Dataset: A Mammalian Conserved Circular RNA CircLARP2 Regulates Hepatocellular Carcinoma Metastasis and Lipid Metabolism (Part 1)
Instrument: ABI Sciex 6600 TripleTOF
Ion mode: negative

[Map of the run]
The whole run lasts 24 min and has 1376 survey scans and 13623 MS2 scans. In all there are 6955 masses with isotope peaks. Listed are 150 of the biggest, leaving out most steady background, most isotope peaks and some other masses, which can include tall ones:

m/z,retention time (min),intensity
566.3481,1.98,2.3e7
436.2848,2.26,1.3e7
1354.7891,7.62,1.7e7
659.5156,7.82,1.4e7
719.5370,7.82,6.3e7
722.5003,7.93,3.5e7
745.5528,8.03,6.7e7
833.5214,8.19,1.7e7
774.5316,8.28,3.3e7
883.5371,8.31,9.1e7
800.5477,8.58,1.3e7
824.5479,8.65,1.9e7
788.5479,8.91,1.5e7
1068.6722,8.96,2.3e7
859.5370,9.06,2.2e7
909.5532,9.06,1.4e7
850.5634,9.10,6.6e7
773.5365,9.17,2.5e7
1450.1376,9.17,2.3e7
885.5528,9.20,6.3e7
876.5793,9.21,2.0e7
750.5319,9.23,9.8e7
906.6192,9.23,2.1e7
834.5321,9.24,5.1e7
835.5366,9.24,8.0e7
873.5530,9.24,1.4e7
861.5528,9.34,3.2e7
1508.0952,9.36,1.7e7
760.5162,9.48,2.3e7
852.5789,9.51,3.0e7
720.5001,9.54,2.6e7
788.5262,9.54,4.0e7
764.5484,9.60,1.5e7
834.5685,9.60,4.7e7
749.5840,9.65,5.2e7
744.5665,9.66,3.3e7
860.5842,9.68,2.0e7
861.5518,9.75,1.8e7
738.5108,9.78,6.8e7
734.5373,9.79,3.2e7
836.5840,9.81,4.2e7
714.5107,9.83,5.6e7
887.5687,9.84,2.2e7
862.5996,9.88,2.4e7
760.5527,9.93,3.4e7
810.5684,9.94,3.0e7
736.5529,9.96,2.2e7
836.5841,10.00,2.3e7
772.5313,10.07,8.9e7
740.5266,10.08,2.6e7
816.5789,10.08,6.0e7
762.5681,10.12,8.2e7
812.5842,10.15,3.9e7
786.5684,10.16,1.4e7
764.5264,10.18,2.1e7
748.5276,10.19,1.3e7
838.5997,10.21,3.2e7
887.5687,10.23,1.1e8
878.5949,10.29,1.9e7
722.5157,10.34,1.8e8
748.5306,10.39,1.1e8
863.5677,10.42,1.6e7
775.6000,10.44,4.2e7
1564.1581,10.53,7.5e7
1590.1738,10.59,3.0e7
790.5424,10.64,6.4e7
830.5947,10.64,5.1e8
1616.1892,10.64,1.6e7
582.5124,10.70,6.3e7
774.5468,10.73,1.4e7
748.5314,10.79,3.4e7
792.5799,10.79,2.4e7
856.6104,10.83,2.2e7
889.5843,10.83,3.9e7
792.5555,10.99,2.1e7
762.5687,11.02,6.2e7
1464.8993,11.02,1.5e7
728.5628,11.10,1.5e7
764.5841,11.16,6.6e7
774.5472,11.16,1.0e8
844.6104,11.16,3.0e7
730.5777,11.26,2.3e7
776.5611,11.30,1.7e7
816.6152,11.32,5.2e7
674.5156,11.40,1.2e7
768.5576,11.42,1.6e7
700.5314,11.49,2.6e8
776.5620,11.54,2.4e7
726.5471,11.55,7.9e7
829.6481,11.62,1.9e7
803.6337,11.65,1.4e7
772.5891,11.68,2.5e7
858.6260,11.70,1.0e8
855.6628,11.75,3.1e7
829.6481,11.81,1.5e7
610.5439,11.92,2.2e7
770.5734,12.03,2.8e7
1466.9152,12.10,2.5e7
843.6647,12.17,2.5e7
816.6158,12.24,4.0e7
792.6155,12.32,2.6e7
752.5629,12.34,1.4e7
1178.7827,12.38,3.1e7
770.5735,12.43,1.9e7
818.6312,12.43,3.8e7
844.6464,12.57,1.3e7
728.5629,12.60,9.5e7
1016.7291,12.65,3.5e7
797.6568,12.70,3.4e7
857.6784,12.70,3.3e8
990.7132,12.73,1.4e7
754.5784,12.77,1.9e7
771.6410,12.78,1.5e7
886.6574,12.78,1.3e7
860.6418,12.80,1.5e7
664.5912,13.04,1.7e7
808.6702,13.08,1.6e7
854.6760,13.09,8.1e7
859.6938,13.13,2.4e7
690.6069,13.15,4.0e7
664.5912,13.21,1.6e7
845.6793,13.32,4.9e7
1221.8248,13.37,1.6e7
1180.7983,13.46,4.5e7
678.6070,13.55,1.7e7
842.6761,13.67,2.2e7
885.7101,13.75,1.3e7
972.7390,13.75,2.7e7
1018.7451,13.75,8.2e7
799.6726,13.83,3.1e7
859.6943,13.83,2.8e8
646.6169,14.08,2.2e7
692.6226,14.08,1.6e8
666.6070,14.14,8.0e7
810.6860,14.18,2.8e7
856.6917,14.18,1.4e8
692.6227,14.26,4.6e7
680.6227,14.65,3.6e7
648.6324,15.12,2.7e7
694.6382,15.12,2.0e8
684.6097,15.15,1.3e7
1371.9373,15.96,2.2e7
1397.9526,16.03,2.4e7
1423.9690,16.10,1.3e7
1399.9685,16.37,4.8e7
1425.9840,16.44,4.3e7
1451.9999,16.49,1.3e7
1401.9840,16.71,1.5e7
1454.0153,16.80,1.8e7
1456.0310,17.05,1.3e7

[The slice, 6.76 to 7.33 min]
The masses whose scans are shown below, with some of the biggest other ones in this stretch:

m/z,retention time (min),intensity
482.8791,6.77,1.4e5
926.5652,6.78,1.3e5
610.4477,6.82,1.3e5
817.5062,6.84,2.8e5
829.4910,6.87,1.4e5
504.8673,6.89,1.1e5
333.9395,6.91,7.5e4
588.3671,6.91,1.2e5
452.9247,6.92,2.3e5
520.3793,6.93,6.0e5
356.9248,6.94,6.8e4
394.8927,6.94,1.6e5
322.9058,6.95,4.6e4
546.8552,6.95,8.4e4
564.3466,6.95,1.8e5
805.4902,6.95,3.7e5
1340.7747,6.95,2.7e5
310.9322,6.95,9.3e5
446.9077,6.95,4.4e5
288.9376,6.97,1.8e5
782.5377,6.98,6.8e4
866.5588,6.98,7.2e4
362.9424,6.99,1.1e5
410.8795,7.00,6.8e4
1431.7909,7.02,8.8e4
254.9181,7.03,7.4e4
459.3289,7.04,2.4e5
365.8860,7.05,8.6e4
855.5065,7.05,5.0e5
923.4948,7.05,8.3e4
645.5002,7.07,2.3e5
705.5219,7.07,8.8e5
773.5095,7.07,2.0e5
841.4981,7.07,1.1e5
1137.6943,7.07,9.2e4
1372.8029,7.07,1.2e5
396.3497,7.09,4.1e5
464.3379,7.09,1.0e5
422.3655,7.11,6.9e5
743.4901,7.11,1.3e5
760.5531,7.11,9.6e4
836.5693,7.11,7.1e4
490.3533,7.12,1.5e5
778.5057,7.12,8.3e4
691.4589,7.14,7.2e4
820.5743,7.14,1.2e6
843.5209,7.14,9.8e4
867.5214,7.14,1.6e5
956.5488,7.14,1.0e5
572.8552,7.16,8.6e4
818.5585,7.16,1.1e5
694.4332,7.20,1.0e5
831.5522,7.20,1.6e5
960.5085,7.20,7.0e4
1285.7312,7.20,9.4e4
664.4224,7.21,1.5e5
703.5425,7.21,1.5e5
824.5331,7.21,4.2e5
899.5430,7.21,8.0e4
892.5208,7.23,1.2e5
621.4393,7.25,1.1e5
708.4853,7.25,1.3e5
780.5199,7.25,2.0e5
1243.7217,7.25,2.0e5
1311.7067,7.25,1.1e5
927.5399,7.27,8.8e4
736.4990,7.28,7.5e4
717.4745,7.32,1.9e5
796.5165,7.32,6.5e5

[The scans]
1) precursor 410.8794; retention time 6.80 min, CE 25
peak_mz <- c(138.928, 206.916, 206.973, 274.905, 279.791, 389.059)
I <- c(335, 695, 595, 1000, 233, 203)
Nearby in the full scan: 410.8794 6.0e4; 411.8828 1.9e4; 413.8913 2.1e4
Reads as inorganic or metal-containing ion.

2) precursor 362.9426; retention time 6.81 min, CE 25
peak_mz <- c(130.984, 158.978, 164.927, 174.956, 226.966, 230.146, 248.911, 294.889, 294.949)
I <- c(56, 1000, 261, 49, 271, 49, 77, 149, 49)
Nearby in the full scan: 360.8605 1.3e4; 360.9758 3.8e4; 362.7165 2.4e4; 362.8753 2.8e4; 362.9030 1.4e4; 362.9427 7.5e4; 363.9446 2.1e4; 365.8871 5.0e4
Reads as inorganic or metal-containing ion.

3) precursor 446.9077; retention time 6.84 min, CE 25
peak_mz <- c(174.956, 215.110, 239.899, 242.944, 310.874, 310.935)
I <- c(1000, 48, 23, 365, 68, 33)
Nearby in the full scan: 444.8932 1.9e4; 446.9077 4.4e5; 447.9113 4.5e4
Reads as inorganic or metal-containing ion.

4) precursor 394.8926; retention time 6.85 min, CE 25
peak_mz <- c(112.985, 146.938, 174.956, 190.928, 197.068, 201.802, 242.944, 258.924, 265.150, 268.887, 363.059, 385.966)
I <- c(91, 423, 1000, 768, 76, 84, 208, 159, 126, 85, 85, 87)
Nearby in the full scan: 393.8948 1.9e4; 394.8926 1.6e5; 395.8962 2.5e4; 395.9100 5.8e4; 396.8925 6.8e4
Reads as inorganic or metal-containing ion.

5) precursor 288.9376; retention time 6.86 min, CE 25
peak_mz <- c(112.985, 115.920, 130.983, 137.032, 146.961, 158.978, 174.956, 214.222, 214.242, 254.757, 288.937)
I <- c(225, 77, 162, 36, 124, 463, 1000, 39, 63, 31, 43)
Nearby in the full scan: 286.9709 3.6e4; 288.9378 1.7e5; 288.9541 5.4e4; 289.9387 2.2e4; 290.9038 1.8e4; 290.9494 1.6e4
Reads as inorganic or metal-containing ion.

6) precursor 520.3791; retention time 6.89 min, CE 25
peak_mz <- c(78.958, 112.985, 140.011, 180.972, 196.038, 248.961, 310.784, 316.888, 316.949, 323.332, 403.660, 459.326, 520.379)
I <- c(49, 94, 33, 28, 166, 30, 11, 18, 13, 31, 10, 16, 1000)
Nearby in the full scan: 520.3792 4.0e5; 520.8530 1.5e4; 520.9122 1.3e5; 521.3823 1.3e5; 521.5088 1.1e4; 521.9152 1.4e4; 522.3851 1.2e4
A weak lead: LPE O-22:1, C27H56NO6P, [M-H]-.
Peaks:
m/z 140.011 C2H7NO4P-
m/z 196.038 C5H11NO5P-
m/z 323.332 C22H43O-
m/z 459.326 C25H48O5P- (loss of C2H7NO)
m/z 520.379 C27H55NO6P- (precursor)

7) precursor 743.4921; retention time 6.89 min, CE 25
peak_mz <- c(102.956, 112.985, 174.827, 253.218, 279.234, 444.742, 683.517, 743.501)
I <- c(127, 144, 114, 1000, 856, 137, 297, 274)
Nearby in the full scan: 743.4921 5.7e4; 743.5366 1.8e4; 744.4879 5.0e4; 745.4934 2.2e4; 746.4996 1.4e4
Tentative composition C40H72O10P-.
Peaks:
m/z 253.218 C16H29O2-
m/z 279.234 C18H31O2-

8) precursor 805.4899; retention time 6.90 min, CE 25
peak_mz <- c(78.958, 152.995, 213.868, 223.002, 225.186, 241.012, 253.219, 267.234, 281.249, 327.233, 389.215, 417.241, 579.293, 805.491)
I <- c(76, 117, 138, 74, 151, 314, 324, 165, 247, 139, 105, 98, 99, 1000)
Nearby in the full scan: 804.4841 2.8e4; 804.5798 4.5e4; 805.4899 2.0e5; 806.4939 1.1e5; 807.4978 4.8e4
phosphatidylinositol; PI 32:2; C41H75O13P; [M-H]-. Sum composition; the individual chains are not resolved.
Peaks:
m/z 78.958 O3P-
m/z 223.002 C6H8O7P-
m/z 225.186 C14H25O2-
m/z 241.012 C6H10O8P-
m/z 253.219 C16H29O2-
m/z 267.234 C17H31O2-
m/z 281.249 C18H33O2-
m/z 417.241 C21H38O6P-
m/z 805.491 C41H74O13P- (precursor)

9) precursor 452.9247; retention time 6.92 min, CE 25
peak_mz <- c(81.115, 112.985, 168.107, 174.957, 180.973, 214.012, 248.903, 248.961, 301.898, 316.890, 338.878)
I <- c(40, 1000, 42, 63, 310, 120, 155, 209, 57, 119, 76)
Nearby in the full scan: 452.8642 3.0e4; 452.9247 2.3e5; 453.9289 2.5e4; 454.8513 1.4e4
Reads as inorganic or metal-containing ion.

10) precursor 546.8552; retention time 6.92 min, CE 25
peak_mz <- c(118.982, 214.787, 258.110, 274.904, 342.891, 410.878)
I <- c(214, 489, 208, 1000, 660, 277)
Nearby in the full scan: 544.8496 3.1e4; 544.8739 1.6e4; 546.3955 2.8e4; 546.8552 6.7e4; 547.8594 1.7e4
Reads as inorganic or metal-containing ion.

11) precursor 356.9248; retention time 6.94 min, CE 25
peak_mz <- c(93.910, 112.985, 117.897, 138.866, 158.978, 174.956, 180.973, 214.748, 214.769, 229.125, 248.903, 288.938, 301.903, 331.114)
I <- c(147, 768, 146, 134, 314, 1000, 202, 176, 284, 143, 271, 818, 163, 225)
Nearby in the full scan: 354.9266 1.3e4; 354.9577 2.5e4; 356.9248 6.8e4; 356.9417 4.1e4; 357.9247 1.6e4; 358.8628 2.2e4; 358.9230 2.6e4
Reads as inorganic or metal-containing ion.

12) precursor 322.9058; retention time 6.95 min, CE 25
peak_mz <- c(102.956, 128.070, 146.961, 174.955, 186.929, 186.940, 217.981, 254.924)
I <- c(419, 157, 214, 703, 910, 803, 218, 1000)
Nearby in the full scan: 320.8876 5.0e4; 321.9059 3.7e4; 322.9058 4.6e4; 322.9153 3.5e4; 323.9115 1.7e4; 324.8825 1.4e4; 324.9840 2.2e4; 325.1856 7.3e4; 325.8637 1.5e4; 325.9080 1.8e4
Reads as inorganic or metal-containing ion.

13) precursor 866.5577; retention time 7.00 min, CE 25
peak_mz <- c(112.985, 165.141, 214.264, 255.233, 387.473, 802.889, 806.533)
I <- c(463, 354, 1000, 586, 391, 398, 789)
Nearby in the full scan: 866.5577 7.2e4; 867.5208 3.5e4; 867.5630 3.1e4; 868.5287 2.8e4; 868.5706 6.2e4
Ion formula C47H81NO11P-; adduct and structure open. This scan alone may not settle the call. Some main peaks are unassigned, so the spectrum may be mixed.

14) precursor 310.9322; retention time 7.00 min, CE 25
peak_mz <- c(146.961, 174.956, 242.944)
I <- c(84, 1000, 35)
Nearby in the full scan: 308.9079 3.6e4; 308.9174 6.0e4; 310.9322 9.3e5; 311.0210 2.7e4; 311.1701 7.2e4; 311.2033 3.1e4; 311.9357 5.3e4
Reads as inorganic or metal-containing ion.

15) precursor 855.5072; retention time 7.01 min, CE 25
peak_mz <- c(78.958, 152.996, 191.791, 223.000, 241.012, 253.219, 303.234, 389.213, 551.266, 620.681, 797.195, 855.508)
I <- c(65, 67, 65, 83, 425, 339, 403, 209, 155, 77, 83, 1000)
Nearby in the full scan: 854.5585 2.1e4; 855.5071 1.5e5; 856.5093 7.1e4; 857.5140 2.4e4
Level 3: PI 16:1_20:4 | C45H77O13P | [M-H]-.
Peaks:
m/z 78.958 O3P-
m/z 152.996 C3H6O5P-
m/z 241.012 C6H10O8P-
m/z 253.219 C16H29O2-
m/z 303.234 C20H31O2-
m/z 389.213 C26H29O3-
m/z 855.508 C45H76O13P- (precursor)

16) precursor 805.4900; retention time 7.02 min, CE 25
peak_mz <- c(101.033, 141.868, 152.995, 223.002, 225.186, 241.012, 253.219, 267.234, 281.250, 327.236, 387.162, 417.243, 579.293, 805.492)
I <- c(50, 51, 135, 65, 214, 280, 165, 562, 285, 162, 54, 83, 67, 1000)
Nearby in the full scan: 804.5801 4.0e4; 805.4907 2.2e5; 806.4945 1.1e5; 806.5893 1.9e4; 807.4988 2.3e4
[M-H]- of PI 32:2, C41H75O13P (rule-based lipid annotation).
Peaks:
m/z 152.995 C3H6O5P-
m/z 223.002 C6H8O7P-
m/z 225.186 C14H25O2-
m/z 241.012 C6H10O8P-
m/z 253.219 C16H29O2-
m/z 267.234 C17H31O2-
m/z 281.250 C18H33O2-
m/z 387.162 C25H23O4-
m/z 417.243 C21H38O6P-
m/z 805.492 C41H74O13P- (precursor)

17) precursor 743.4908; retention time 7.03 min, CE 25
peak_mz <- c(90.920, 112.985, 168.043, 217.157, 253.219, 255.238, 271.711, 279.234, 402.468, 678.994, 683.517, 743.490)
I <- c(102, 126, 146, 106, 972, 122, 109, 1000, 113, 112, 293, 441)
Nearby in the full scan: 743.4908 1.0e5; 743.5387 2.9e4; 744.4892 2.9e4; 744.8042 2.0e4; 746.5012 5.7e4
C40H72O10P-; most likely C40H73O10P as [M-H]-. No structure assigned. Likely class: Glycerophospholipids. This scan alone may not settle the call.
Peaks:
m/z 168.043 C8H8O4-•
m/z 253.219 C16H29O2-
m/z 279.234 C18H31O2-
m/z 743.490 C40H72O10P- (precursor)

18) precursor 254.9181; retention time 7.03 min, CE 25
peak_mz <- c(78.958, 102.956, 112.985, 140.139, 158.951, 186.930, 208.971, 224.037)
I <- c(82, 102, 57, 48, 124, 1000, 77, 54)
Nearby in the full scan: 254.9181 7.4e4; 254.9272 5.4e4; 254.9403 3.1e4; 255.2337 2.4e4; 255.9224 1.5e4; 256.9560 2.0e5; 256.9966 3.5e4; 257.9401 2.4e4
Reads as inorganic or metal-containing ion. The spectrum may be mixed.

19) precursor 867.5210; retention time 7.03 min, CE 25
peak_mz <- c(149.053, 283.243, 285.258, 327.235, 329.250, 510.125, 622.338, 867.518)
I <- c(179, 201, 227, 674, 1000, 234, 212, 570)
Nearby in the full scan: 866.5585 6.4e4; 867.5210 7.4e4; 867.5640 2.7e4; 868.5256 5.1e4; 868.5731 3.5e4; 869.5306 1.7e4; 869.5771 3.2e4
C50H76O10P-; most likely C50H77O10P as [M-H]-. No structure assigned. Likely class: Glycerophospholipids.
Peaks:
m/z 327.235 C22H31O2-
m/z 329.250 C22H33O2-
m/z 867.518 C50H76O10P- (precursor)

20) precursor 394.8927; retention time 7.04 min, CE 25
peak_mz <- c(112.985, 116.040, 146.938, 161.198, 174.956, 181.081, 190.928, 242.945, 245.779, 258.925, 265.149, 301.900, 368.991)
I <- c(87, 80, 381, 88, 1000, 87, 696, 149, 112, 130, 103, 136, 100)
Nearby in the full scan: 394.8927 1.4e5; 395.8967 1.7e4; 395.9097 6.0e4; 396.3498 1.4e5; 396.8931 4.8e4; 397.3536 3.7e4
Reads as inorganic or metal-containing ion.

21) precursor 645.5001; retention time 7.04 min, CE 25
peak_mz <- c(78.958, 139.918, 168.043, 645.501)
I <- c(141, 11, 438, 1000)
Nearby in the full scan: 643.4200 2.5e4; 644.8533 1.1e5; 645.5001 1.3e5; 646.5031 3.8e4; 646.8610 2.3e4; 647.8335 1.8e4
A weak lead: SM 30:1;O2, C35H71N2O6P, [M-H]-.
Peaks:
m/z 168.043 C4H11NO4P-
m/z 645.501 C35H70N2O6P- (precursor)

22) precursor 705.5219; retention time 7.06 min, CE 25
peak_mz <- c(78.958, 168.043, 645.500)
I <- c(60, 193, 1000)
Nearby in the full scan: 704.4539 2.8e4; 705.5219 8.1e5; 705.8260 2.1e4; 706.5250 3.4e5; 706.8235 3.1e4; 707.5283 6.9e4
Fragments are those of a sphingomyelin. Mass fits SM 31:1;O2, C36H73N2O6P, as [M+HCOO]-.
Peaks:
m/z 168.043 C4H11NO4P-
m/z 645.500 C35H70N2O6P- (loss of C2H4O2)

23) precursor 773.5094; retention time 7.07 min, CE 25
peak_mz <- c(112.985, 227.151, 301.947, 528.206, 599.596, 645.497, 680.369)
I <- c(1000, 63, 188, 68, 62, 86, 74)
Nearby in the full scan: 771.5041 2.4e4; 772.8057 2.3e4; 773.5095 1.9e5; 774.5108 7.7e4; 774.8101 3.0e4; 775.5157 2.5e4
Comes out with scan 22, and the two masses fit one molecule, C36H73N2O6P, as [M+HCOO]- there and [M+HCOO+HCOONa]- here. The ion is then C38H75N2NaO10P-.
Peaks:
m/z 112.985 C2H2NaO4-

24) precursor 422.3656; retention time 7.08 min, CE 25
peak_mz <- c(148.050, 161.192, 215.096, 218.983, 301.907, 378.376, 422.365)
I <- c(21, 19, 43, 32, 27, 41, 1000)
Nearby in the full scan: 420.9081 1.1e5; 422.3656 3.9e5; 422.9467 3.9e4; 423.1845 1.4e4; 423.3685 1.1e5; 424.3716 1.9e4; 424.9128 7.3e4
Tentative composition C26H48NO3-.

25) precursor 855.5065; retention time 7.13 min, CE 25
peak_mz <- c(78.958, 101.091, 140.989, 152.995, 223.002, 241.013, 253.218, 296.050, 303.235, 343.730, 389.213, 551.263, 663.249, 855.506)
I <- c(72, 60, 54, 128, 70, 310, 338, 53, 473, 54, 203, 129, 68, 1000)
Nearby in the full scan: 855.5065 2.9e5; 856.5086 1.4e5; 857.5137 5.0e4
[M-H]- of PI 16:1_20:4, C45H77O13P (rule-based lipid annotation).
Peaks:
m/z 223.002 C6H8O7P-
m/z 241.013 C6H10O8P-
m/z 253.218 C16H29O2-
m/z 303.235 C20H31O2-
m/z 389.213 C26H29O3-
m/z 551.263 C25H44O11P-
m/z 855.506 C45H76O13P- (precursor)

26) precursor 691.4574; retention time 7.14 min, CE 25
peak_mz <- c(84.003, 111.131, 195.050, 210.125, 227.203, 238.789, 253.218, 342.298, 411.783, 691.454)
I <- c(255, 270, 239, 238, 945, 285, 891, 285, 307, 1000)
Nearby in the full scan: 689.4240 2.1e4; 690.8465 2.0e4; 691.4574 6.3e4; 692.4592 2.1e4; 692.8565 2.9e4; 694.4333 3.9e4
Tentative composition C36H68O10P-.

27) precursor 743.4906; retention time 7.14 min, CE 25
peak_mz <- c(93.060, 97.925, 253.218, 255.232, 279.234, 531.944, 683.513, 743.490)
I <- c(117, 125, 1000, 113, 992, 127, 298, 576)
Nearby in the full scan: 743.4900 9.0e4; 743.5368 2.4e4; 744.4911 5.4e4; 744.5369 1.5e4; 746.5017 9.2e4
Tentative composition C40H72O10P-.
Peaks:
m/z 253.218 C16H29O2-
m/z 279.234 C18H31O2-
m/z 743.490 C40H72O10P- (precursor)

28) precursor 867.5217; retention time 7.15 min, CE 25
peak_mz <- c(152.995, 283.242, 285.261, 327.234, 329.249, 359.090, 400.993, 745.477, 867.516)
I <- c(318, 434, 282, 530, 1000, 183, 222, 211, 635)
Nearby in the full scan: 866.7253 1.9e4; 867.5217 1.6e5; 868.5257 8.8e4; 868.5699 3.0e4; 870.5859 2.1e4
PG 22:5_22:6, C50H77O10P, [M-H]-; phosphatidylglycerol (or its isomer BMP) by its class-specific fragments.
Peaks:
m/z 152.995 C3H6O5P-
m/z 327.234 C22H31O2-
m/z 329.249 C22H33O2-
m/z 867.516 C50H76O10P- (precursor)

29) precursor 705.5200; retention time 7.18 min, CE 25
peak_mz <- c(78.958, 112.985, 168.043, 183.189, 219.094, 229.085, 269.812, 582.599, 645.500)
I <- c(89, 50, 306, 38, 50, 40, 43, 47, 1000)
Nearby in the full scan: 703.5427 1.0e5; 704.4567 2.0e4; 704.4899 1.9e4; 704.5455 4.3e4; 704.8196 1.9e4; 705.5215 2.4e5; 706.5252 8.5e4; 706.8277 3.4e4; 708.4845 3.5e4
[M+HCOO]- of SM 31:1;O2, C36H73N2O6P (rule-based lipid annotation).
Peaks:
m/z 168.043 C4H11NO4P-
m/z 219.094 C15H11N2-
m/z 229.085 C7H18O6P-
m/z 645.500 C35H70N2O6P- (loss of C2H4O2)

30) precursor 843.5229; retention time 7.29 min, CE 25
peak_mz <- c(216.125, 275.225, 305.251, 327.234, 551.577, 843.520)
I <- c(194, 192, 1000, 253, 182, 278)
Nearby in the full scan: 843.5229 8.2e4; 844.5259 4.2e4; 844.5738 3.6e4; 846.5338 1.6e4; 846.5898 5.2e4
Ion formula C48H76O10P-; adduct and structure open. This scan alone may not settle the call.

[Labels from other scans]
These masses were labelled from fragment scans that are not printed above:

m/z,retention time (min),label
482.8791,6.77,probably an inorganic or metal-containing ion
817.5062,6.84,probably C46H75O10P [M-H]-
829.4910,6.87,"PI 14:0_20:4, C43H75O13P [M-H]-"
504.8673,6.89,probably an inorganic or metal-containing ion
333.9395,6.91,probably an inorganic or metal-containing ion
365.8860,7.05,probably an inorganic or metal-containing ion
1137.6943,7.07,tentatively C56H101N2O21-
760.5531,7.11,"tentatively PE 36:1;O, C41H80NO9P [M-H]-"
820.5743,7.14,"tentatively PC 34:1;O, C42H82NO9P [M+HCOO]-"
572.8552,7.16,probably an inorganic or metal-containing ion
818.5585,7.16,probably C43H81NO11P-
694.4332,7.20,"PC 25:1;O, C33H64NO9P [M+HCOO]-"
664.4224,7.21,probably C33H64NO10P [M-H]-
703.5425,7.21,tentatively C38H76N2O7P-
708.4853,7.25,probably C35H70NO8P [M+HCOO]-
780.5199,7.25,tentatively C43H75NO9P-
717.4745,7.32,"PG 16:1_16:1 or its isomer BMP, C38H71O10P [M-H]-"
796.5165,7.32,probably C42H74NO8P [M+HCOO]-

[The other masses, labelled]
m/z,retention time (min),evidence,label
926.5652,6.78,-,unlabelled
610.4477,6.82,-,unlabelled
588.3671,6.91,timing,probably [M-H+HCOONa]- of the molecule that gives 520.3793 (tentatively LPE O-22:1)
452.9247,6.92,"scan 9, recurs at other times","probably an inorganic or metal-containing ion (perhaps background, or a peak's tail)"
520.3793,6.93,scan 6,"tentatively LPE O-22:1, C27H56NO6P [M-H]-"
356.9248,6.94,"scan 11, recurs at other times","probably an inorganic or metal-containing ion (perhaps background, or a peak's tail)"
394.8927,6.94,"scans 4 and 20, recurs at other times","probably an inorganic or metal-containing ion (perhaps background, or a peak's tail)"
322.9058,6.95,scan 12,probably an inorganic or metal-containing ion
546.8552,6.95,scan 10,probably an inorganic or metal-containing ion
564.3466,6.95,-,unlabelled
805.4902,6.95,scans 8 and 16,"PI 32:2, C41H75O13P [M-H]-"
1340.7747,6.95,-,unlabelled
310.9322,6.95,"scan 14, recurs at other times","probably an inorganic or metal-containing ion (perhaps background, or a peak's tail)"
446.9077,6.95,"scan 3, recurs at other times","probably an inorganic or metal-containing ion (perhaps background, or a peak's tail)"
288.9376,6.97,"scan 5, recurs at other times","probably an inorganic or metal-containing ion (perhaps background, or a peak's tail)"
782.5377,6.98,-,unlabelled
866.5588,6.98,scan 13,probably C47H81NO11P- (the spectrum may be mixed)
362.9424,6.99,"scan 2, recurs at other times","probably an inorganic or metal-containing ion (perhaps background, or a peak's tail)"
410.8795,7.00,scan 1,probably an inorganic or metal-containing ion
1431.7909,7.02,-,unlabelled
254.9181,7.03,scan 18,probably an inorganic or metal-containing ion
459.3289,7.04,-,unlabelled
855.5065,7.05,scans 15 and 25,"PI 16:1_20:4, C45H77O13P [M-H]-"
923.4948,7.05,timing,probably [M-H+HCOONa]- of the molecule that gives 855.5065 (PI 16:1_20:4)
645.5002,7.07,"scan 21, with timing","tentatively SM 30:1;O2, C35H71N2O6P [M-H]-, though it may just be an in-source fragment of the molecule that gives 705.5219 (SM 31:1;O2)"
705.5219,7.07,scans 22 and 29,"SM 31:1;O2, C36H73N2O6P [M+HCOO]-"
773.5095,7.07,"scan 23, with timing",probably [M+HCOO+HCOONa]- of the molecule that gives 705.5219 (SM 31:1;O2)
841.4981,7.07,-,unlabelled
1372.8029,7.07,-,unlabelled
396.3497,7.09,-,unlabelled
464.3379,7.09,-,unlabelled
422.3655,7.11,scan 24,tentatively C26H48NO3-
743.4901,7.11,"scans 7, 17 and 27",probably C40H73O10P [M-H]-
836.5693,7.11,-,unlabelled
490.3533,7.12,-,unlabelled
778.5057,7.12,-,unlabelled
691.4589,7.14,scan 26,tentatively C36H68O10P-
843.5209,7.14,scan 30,probably C48H76O10P-
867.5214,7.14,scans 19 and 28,"PG 22:5_22:6 or its isomer BMP, C50H77O10P [M-H]-"
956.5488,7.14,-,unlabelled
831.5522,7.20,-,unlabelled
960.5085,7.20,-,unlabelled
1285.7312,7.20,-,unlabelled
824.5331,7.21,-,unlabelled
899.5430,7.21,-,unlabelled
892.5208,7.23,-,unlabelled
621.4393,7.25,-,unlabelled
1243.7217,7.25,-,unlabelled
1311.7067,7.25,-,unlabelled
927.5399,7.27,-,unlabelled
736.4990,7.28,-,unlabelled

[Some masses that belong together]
- At 6.93 min, 2 masses probably come from one molecule, tentatively LPE O-22:1 (C27H56NO6P): 520.3793 [M-H]- and 588.3671 [M-H+HCOONa]-.
- At 7.05 min, 2 masses probably come from one molecule, PI 16:1_20:4 (C45H77O13P): 855.5065 [M-H]- and 923.4948 [M-H+HCOONa]-.
- At 7.07 min, 2 masses probably come from one molecule, SM 31:1;O2 (C36H73N2O6P): 705.5219 [M+HCOO]- and 773.5095 [M+HCOO+HCOONa]-.